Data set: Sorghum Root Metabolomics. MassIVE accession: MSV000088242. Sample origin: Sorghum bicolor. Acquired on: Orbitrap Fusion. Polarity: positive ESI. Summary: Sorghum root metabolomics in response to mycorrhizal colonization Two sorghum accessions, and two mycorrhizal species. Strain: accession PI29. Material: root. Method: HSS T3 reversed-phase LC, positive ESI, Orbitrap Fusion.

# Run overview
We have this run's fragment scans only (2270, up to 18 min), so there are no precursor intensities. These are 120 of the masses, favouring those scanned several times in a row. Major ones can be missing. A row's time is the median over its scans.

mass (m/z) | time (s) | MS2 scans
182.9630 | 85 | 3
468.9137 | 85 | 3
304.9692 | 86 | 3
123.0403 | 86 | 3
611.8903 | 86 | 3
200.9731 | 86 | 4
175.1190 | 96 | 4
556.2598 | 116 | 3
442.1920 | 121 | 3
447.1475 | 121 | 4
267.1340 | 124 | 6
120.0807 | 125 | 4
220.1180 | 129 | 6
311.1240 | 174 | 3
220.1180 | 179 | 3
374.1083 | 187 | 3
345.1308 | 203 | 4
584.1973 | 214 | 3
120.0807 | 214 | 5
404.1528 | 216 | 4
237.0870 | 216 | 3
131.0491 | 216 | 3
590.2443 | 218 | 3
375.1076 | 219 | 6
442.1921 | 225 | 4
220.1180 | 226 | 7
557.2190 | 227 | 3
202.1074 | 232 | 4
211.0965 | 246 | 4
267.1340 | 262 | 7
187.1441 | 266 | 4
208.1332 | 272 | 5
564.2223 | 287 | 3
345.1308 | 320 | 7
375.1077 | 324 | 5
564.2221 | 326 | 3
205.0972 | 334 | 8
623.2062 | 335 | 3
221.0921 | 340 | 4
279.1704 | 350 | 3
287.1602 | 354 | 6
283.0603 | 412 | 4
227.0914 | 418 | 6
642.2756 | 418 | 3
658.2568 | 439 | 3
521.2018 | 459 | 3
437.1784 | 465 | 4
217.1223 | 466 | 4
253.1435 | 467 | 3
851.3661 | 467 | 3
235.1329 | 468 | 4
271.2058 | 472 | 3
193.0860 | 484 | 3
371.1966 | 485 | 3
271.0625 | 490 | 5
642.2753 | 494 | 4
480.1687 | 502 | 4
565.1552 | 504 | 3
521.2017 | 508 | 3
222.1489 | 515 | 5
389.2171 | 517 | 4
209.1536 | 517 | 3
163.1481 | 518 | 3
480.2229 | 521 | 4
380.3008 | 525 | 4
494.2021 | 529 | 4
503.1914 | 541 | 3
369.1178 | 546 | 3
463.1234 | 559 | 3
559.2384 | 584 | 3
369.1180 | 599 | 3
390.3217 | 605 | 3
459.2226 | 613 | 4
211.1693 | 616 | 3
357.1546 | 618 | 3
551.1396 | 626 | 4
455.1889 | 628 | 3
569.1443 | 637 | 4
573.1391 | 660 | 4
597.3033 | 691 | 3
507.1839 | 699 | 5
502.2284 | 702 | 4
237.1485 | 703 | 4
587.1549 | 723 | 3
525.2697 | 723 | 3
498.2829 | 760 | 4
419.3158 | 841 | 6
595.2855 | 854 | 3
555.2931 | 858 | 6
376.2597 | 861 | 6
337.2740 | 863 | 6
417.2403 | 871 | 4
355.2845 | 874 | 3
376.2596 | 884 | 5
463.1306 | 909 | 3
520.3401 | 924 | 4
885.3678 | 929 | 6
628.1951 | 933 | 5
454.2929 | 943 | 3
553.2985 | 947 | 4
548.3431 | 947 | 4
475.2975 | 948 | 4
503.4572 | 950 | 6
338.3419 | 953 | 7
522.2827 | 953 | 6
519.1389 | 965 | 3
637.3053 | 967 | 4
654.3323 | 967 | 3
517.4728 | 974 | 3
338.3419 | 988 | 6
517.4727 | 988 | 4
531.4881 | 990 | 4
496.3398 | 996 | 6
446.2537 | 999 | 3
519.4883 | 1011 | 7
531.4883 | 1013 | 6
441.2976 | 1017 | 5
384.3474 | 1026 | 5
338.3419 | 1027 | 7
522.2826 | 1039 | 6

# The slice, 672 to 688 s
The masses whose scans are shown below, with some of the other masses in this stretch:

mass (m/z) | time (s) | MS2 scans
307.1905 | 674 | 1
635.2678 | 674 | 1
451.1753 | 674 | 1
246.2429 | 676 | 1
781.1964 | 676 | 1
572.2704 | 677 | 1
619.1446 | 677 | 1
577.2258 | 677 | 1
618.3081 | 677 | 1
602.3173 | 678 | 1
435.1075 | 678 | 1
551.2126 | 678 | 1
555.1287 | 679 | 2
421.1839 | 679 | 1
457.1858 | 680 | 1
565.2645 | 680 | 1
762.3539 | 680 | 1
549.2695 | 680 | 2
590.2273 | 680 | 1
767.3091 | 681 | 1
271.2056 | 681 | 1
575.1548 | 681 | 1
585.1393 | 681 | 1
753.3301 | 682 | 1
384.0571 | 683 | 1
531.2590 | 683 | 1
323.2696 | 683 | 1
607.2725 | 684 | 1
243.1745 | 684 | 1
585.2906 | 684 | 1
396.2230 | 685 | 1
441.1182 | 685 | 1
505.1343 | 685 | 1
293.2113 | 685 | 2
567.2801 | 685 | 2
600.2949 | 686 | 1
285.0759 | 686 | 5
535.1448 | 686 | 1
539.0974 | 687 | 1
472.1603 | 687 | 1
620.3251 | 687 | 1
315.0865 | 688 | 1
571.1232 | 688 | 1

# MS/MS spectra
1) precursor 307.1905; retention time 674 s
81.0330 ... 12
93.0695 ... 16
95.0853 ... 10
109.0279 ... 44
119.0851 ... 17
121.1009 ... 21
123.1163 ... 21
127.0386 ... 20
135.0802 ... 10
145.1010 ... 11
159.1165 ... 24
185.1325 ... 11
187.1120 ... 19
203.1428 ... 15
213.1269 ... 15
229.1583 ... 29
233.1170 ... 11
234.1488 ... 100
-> Ion formula C18H27O4+; adduct and structure open.
Peak formulas, by exact mass: 233.1170 C14H17O3+ (loss of C4H10O); 229.1583 C16H21O+ (loss of C2H6O3); 213.1269 C15H17O+; 203.1428 C14H19O+ (loss of C4H8O3); 187.1120 C13H15O+ (loss of C5H12O3); 185.1325 C14H17+ (loss of C4H10O4); 159.1165 C12H15+ (loss of C6H12O4); 145.1010 C11H13+ (loss of C7H14O4); 135.0802 C9H11O+ (loss of C9H16O3); 127.0386 C6H7O3+ (loss of C12H20O); 123.1163 C9H15+ (loss of C9H12O4); 121.1009 C9H13+ (loss of C9H14O4); 119.0851 C9H11+ (loss of C9H16O4); 109.0279 C6H5O2+ (loss of C12H22O2); 95.0853 C7H11+; 93.0695 C7H9+; 81.0330 C5H5O+

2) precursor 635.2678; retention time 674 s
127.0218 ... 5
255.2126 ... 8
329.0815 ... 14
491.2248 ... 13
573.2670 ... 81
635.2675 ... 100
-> C30H44NaO13+; most likely C30H44O13 as [M+Na]+. No structure assigned.
Peak formulas, by exact mass: 635.2675 precursor; 573.2670 C29H42NaO10+ (loss of CH2O3)

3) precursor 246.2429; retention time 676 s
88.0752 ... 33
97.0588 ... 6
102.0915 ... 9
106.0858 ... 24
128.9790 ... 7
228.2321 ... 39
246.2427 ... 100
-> Ion formula C14H32NO2+; adduct and structure open.
Peak formulas, by exact mass: 246.2427 precursor; 228.2321 C14H30NO+ (loss of H2O)

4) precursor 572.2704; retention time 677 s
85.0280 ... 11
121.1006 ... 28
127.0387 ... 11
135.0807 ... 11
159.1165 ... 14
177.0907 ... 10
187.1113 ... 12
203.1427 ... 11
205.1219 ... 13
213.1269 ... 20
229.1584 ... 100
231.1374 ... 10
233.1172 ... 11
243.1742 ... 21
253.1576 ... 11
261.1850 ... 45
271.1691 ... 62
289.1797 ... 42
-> C27H42NO12+; most likely C27H38O12 as [M+NH4]+. No structure assigned.
Peak formulas, by exact mass: 289.1797 C18H25O3+; 271.1691 C18H23O2+; 261.1850 C17H25O2+; 253.1576 C18H21O+; 243.1742 C17H23O+; 233.1172 C14H17O3+; 231.1374 C15H19O2+; 229.1584 C16H21O+; 213.1269 C15H17O+; 205.1219 C13H17O2+; 203.1427 C14H19O+; 187.1113 C13H15O+; 177.0907 C11H13O2+; 159.1165 C12H15+; 135.0807 C9H11O+; 127.0387 C6H7O3+; 121.1006 C9H13+; 85.0280 C4H5O2+

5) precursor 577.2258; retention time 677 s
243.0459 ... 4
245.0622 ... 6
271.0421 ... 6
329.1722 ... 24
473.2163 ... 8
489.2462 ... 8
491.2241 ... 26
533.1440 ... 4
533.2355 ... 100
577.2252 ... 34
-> Comes out with scan 4, and together they fit one molecule, C27H38O12, as [M+NH4]+ there and [M+Na]+ here. The ion is then C27H38NaO12+.
Peak formulas, by exact mass: 577.2252 precursor; 533.2355 C26H38NaO10+ (loss of CO2); 491.2241 C24H36NaO9+ (loss of C3H2O3); 473.2163 C26H33O8+; 329.1722 C18H26NaO4+; 271.0421 C9H12NaO8+; 245.0622 C8H14NaO7+

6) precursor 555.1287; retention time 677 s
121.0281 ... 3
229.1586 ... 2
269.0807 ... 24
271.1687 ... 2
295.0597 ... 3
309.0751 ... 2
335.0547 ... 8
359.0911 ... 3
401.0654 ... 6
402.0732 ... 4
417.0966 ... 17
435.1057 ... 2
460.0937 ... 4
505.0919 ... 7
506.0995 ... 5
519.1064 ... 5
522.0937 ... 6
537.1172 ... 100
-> C31H23O10+; most likely C31H22O10 as [M+H]+. No structure assigned.
Peak formulas, by exact mass: 537.1172 C31H21O9+ (loss of H2O); 519.1064 C31H19O8+ (loss of 2 H2O); 505.0919 C30H17O8+; 417.0966 C24H17O7+ (loss of C7H6O3); 401.0654 C23H13O7+ (loss of C8H10O3); 335.0547 C19H11O6+; 269.0807 C16H13O4+

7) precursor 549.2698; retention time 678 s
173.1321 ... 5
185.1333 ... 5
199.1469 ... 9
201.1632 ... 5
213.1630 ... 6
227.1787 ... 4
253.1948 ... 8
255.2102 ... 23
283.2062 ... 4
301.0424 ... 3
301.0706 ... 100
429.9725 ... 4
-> Tentative composition C29H41O10+.
Peak formulas, by exact mass: 301.0706 C16H13O6+; 255.2102 C19H27+; 253.1948 C19H25+; 227.1787 C17H23+; 213.1630 C16H21+; 201.1632 C15H21+; 199.1469 C15H19+; 173.1321 C13H17+

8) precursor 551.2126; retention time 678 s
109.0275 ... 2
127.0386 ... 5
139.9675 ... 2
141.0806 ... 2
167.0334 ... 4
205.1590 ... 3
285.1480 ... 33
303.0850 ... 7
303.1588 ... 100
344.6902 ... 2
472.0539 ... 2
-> Ion formula C27H35O12+; adduct and structure open.
Peak formulas, by exact mass: 303.1588 C18H23O4+; 303.0850 C16H15O6+; 285.1480 C18H21O3+; 127.0386 C6H7O3+

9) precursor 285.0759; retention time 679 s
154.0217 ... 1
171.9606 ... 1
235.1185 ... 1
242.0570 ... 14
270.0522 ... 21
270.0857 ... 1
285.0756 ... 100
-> Tentatively Acacetin, COc1ccc(-c2cc(=O)c3c(O)cc(O)cc3o2)cc1 or a related isomer (C16H12O5, [M+H]+).
Peak formulas, by exact mass: 285.0756 precursor; 270.0522 C15H10O5+•; 242.0570 C14H10O4+•
Possible structures for C16H12O5 [M+H]+ (probability): Acacetin, COc1ccc(-c2cc(=O)c3c(O)cc(O)cc3o2)cc1: 0.21; Genkwanin, COc1cc(O)c2c(=O)cc(-c3ccc(O)cc3)oc2c1: 0.08; none of these: 0.71

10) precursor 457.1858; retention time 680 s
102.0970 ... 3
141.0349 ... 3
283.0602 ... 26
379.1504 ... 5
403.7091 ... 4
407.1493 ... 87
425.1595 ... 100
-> Ion formula C25H29O8+; adduct and structure open.
Peak formulas, by exact mass: 425.1595 C24H25O7+ (loss of CH4O); 283.0602 C16H11O5+ (loss of C9H18O3)

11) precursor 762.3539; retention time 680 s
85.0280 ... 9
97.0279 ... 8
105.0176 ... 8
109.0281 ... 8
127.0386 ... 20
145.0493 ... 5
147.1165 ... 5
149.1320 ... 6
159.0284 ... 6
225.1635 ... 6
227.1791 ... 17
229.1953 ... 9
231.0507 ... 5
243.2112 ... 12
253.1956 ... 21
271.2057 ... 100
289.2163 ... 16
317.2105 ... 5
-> C35H56NO17+; most likely C35H52O17 as [M+NH4]+. No structure assigned. Likely class: Prenol lipids.
Peak formulas, by exact mass: 317.2105 C20H29O3+; 289.2163 C19H29O2+; 271.2057 C19H27O+; 229.1953 C17H25+; 227.1791 C17H23+; 225.1635 C17H21+; 159.0284 C6H7O5+; 149.1320 C11H17+; 147.1165 C11H15+; 145.0493 C6H9O4+; 127.0386 C6H7O3+; 109.0281 C6H5O2+; 105.0176 C3H5O4+; 97.0279 C5H5O2+; 85.0280 C4H5O2+

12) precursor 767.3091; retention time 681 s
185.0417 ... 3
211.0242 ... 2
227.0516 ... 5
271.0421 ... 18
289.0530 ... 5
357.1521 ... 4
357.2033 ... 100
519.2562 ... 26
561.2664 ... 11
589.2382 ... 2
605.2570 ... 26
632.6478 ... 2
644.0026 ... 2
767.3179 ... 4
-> Elutes with scan 11, and together they fit one molecule, C35H52O17, as [M+NH4]+ there and [M+Na]+ here. The ion is then C35H52NaO17+.
Peak formulas, by exact mass: 357.2033 C20H30NaO4+; 289.0530 C9H14NaO9+; 271.0421 C9H12NaO8+; 227.0516 C8H12NaO6+

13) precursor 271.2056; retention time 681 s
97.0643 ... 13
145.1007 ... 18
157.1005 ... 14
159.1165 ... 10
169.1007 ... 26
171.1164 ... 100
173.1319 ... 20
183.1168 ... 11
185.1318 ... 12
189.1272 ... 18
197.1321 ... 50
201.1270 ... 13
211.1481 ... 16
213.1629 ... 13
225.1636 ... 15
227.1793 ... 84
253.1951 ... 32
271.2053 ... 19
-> Ion formula C19H27O+; adduct and structure open.
Peak formulas, by exact mass: 271.2053 precursor; 253.1951 C19H25+ (loss of H2O); 227.1793 C17H23+ (loss of C2H4O); 225.1636 C17H21+ (loss of C2H6O); 213.1629 C16H21+ (loss of C3H6O); 211.1481 C16H19+ (loss of C3H8O); 201.1270 C14H17O+ (loss of C5H10); 197.1321 C15H17+ (loss of C4H10O); 189.1272 C13H17O+ (loss of C6H10); 185.1318 C14H17+ (loss of C5H10O); 183.1168 C14H15+ (loss of C5H12O); 173.1319 C13H17+ (loss of C6H10O); 171.1164 C13H15+ (loss of C6H12O); 169.1007 C13H13+ (loss of C6H14O); 159.1165 C12H15+ (loss of C7H12O); 157.1005 C12H13+ (loss of C7H14O); 145.1007 C11H13+ (loss of C8H14O); 97.0643 C6H9O+ (loss of C13H18)

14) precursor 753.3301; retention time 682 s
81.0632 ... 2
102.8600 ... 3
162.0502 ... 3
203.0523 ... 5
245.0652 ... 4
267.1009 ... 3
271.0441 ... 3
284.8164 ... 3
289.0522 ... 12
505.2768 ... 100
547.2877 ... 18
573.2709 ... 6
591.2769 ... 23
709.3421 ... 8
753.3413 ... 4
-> C35H54NaO16+; most likely C35H54O16 as [M+Na]+. No structure assigned.
Peak formulas, by exact mass: 591.2769 C29H44NaO11+ (loss of C6H10O5); 573.2709 C22H46NaO15+ (loss of C13H8O); 289.0522 C9H14NaO9+; 203.0523 C6H12NaO6+

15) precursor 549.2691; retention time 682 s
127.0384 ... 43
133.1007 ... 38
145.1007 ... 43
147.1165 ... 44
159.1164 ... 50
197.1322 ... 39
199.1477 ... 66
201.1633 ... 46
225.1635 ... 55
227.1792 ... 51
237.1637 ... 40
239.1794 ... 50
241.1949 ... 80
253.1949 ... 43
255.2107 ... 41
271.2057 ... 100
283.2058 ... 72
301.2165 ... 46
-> Ion formula C29H41O10+; adduct and structure open.
Peak formulas, by exact mass: 283.2058 C20H27O+; 271.2057 C19H27O+; 255.2107 C19H27+; 253.1949 C19H25+; 241.1949 C18H25+; 239.1794 C18H23+; 237.1637 C18H21+; 227.1792 C17H23+; 225.1635 C17H21+; 201.1633 C15H21+; 199.1477 C15H19+; 197.1322 C15H17+; 159.1164 C12H15+; 147.1165 C11H15+; 145.1007 C11H13+; 133.1007 C10H13+; 127.0384 C6H7O3+

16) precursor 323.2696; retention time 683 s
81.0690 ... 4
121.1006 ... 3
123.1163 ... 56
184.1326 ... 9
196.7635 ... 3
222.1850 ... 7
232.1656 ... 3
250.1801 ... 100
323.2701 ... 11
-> C19H35N2O2+; most likely C19H34N2O2 as [M+H]+. No structure assigned.
Peak formulas, by exact mass: 323.2701 precursor; 250.1801 C15H24NO2+ (loss of C4H11N); 222.1850 C14H24NO+ (loss of C5H11NO); 184.1326 C10H18NO2+ (loss of C9H17N); 123.1163 C9H15+; 81.0690 C6H9+
Possible structures for C19H34N2O2 [M+H]+ (probability): CCC(C)Cc1c(C)c(O)n(C2CC(C)(C)NC(C)(C)C2)c1O: 0.26; CCCCCCC1CC(=O)N(C2CC(C)(C)NC(C)(C)C2)C1=O (in silico): 0.13; CCC(C)C1C(=O)N(C2CC(C)(C)NC(C)(C)C2)C(=O)C1(C)C: 0.04; none of these: 0.57

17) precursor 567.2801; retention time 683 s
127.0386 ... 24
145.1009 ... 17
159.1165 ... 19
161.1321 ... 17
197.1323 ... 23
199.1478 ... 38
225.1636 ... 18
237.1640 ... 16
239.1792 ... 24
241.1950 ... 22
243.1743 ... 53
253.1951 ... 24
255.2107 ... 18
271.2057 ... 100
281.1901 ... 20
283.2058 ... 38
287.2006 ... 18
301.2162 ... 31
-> Ion formula C29H43O11+; adduct and structure open.
Peak formulas, by exact mass: 301.2162 C20H29O2+; 287.2006 C19H27O2+; 283.2058 C20H27O+; 281.1901 C20H25O+; 271.2057 C19H27O+; 255.2107 C19H27+; 253.1951 C19H25+; 243.1743 C17H23O+; 241.1950 C18H25+; 239.1792 C18H23+; 237.1640 C18H21+; 225.1636 C17H21+; 199.1478 C15H19+; 197.1323 C15H17+; 161.1321 C12H17+; 159.1165 C12H15+; 145.1009 C11H13+; 127.0386 C6H7O3+

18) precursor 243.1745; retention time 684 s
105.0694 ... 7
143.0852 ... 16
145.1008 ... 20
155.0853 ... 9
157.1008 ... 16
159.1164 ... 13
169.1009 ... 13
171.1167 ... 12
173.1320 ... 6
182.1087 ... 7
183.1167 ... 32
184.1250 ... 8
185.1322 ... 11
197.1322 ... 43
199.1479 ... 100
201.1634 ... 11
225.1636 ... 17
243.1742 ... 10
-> Ion formula C17H23O+; adduct and structure open.
Peak formulas, by exact mass: 243.1742 precursor; 225.1636 C17H21+ (loss of H2O); 201.1634 C15H21+ (loss of C2H2O); 199.1479 C15H19+ (loss of C2H4O); 197.1322 C15H17+ (loss of C2H6O); 185.1322 C14H17+ (loss of C3H6O); 183.1167 C14H15+ (loss of C3H8O); 173.1320 C13H17+ (loss of C4H6O); 171.1167 C13H15+ (loss of C4H8O); 169.1009 C13H13+ (loss of C4H10O); 159.1164 C12H15+ (loss of C5H8O); 157.1008 C12H13+ (loss of C5H10O); 155.0853 C12H11+ (loss of C5H12O); 145.1008 C11H13+ (loss of C6H10O); 143.0852 C11H11+ (loss of C6H12O); 105.0694 C8H9+ (loss of C9H14O)

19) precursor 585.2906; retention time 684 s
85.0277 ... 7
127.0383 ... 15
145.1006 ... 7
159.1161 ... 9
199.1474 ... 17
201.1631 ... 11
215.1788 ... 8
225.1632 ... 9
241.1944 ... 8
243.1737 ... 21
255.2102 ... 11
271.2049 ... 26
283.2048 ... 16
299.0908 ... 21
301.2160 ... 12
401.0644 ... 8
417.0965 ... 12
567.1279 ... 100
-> Ion formula C29H45O12+; adduct and structure open.
Peak formulas, by exact mass: 301.2160 C20H29O2+; 299.0908 C17H15O5+; 283.2048 C20H27O+; 271.2049 C19H27O+; 255.2102 C19H27+; 243.1737 C17H23O+; 241.1944 C18H25+; 225.1632 C17H21+; 215.1788 C16H23+; 201.1631 C15H21+; 199.1474 C15H19+; 159.1161 C12H15+; 145.1006 C11H13+; 127.0383 C6H7O3+; 85.0277 C4H5O2+

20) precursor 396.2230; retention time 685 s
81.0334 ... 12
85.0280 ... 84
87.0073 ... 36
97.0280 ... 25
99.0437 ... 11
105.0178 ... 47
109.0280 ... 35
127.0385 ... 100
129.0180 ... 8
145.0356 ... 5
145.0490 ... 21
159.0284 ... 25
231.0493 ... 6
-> C17H34NO9+; most likely C17H30O9 as [M+NH4]+. No structure assigned.
Peak formulas, by exact mass: 159.0284 C6H7O5+; 145.0490 C6H9O4+; 129.0180 C5H5O4+; 127.0385 C6H7O3+; 109.0280 C6H5O2+; 105.0178 C3H5O4+; 99.0437 C5H7O2+; 97.0280 C5H5O2+; 87.0073 C3H3O3+; 85.0280 C4H5O2+; 81.0334 C5H5O+
Possible structures for C17H30O9 [M+NH4]+ (probability): CCCCCCCCOC1OC(COC(=O)CC(=O)O)C(O)C(O)C1O (in silico): 0.17; none of these: 0.83

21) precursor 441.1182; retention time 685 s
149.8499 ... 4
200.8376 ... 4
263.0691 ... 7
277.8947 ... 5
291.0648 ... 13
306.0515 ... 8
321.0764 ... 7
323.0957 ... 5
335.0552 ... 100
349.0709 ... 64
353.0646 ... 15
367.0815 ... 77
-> C23H21O9+; most likely C23H20O9 as [M+H]+. No structure assigned.

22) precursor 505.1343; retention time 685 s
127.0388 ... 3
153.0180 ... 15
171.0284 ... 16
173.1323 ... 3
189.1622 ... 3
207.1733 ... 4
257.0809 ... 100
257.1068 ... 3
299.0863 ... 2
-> Ion formula C24H25O12+; adduct and structure open.
Peak formulas, by exact mass: 257.0809 C15H13O4+; 171.0284 C7H7O5+; 153.0180 C7H5O4+

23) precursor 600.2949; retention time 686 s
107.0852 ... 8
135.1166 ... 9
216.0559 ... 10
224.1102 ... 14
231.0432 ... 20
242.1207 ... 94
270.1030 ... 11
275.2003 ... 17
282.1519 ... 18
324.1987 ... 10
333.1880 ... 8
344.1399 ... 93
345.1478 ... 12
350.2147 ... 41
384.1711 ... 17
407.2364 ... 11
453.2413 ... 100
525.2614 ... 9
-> Ranked ion formulas (unconfirmed): C28H46N3O9S+, score 0.14. Small ions: 135.1166 C10H15+, 107.0852 C8H11+.

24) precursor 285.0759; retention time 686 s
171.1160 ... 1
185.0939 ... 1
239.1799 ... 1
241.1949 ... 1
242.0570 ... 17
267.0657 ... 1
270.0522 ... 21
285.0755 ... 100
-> Tentatively Acacetin, COc1ccc(-c2cc(=O)c3c(O)cc(O)cc3o2)cc1 or a related isomer (C16H12O5, [M+H]+).
Peak formulas, by exact mass: 285.0755 precursor; 270.0522 C15H10O5+•; 242.0570 C14H10O4+•
Possible structures for C16H12O5 [M+H]+ (probability): Acacetin, COc1ccc(-c2cc(=O)c3c(O)cc(O)cc3o2)cc1: 0.21; Genkwanin, COc1cc(O)c2c(=O)cc(-c3ccc(O)cc3)oc2c1: 0.08; none of these: 0.71

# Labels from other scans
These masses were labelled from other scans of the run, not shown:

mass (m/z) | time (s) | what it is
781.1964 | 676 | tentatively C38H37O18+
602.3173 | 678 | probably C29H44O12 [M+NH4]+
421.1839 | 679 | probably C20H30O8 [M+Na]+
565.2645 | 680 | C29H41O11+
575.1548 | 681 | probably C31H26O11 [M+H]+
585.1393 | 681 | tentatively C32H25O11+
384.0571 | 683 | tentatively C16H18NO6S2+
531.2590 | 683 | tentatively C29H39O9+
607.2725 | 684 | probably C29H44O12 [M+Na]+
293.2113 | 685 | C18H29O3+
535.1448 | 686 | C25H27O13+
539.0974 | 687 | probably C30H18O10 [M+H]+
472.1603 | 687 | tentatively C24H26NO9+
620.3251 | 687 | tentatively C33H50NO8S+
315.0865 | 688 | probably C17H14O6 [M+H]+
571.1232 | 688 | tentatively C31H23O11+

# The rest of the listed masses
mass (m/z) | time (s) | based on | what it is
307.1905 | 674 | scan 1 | C18H27O4+
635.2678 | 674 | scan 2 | probably C30H44O13 [M+Na]+
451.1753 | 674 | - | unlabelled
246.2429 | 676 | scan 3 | C14H32NO2+
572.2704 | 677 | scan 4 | probably C27H38O12 [M+NH4]+
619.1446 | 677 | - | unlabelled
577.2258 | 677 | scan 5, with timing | probably [M+Na]+ of the molecule that gives 572.2704 (C27H38O12)
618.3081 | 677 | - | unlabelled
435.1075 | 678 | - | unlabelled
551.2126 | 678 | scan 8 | C27H35O12+
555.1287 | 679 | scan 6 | probably C31H22O10 [M+H]+
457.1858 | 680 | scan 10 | C25H29O8+
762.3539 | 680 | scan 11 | probably C35H52O17 [M+NH4]+
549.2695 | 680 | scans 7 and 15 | tentatively C29H41O10+
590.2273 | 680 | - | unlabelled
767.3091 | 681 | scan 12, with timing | probably [M+Na]+ of the molecule that gives 762.3539 (C35H52O17)
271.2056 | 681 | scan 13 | C19H27O+
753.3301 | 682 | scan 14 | probably C35H54O16 [M+Na]+
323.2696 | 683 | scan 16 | probably C19H34N2O2 [M+H]+
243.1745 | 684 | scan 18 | C17H23O+
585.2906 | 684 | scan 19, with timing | probably [M+H]+ of the molecule that gives 607.2725 (C29H44O12)
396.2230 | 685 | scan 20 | probably C17H30O9 [M+NH4]+
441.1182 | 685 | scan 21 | probably C23H20O9 [M+H]+
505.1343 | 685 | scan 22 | C24H25O12+
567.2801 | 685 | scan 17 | C29H43O11+
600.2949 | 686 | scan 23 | unlabelled
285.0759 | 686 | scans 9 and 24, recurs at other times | tentatively Acacetin or an isomer, C16H12O5 [M+H]+ (perhaps background, or a peak's tail)

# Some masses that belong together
- At 677 s, 2 masses probably come from one molecule, C27H38O12: 572.2704 [M+NH4]+ and 577.2258 [M+Na]+.
- At 680 s, 2 masses probably come from one molecule, C35H52O17: 762.3539 [M+NH4]+ and 767.3091 [M+Na]+.
- At 684 s, 2 masses probably come from one molecule, C29H44O12: 607.2725 [M+Na]+ and 585.2906 [M+H]+.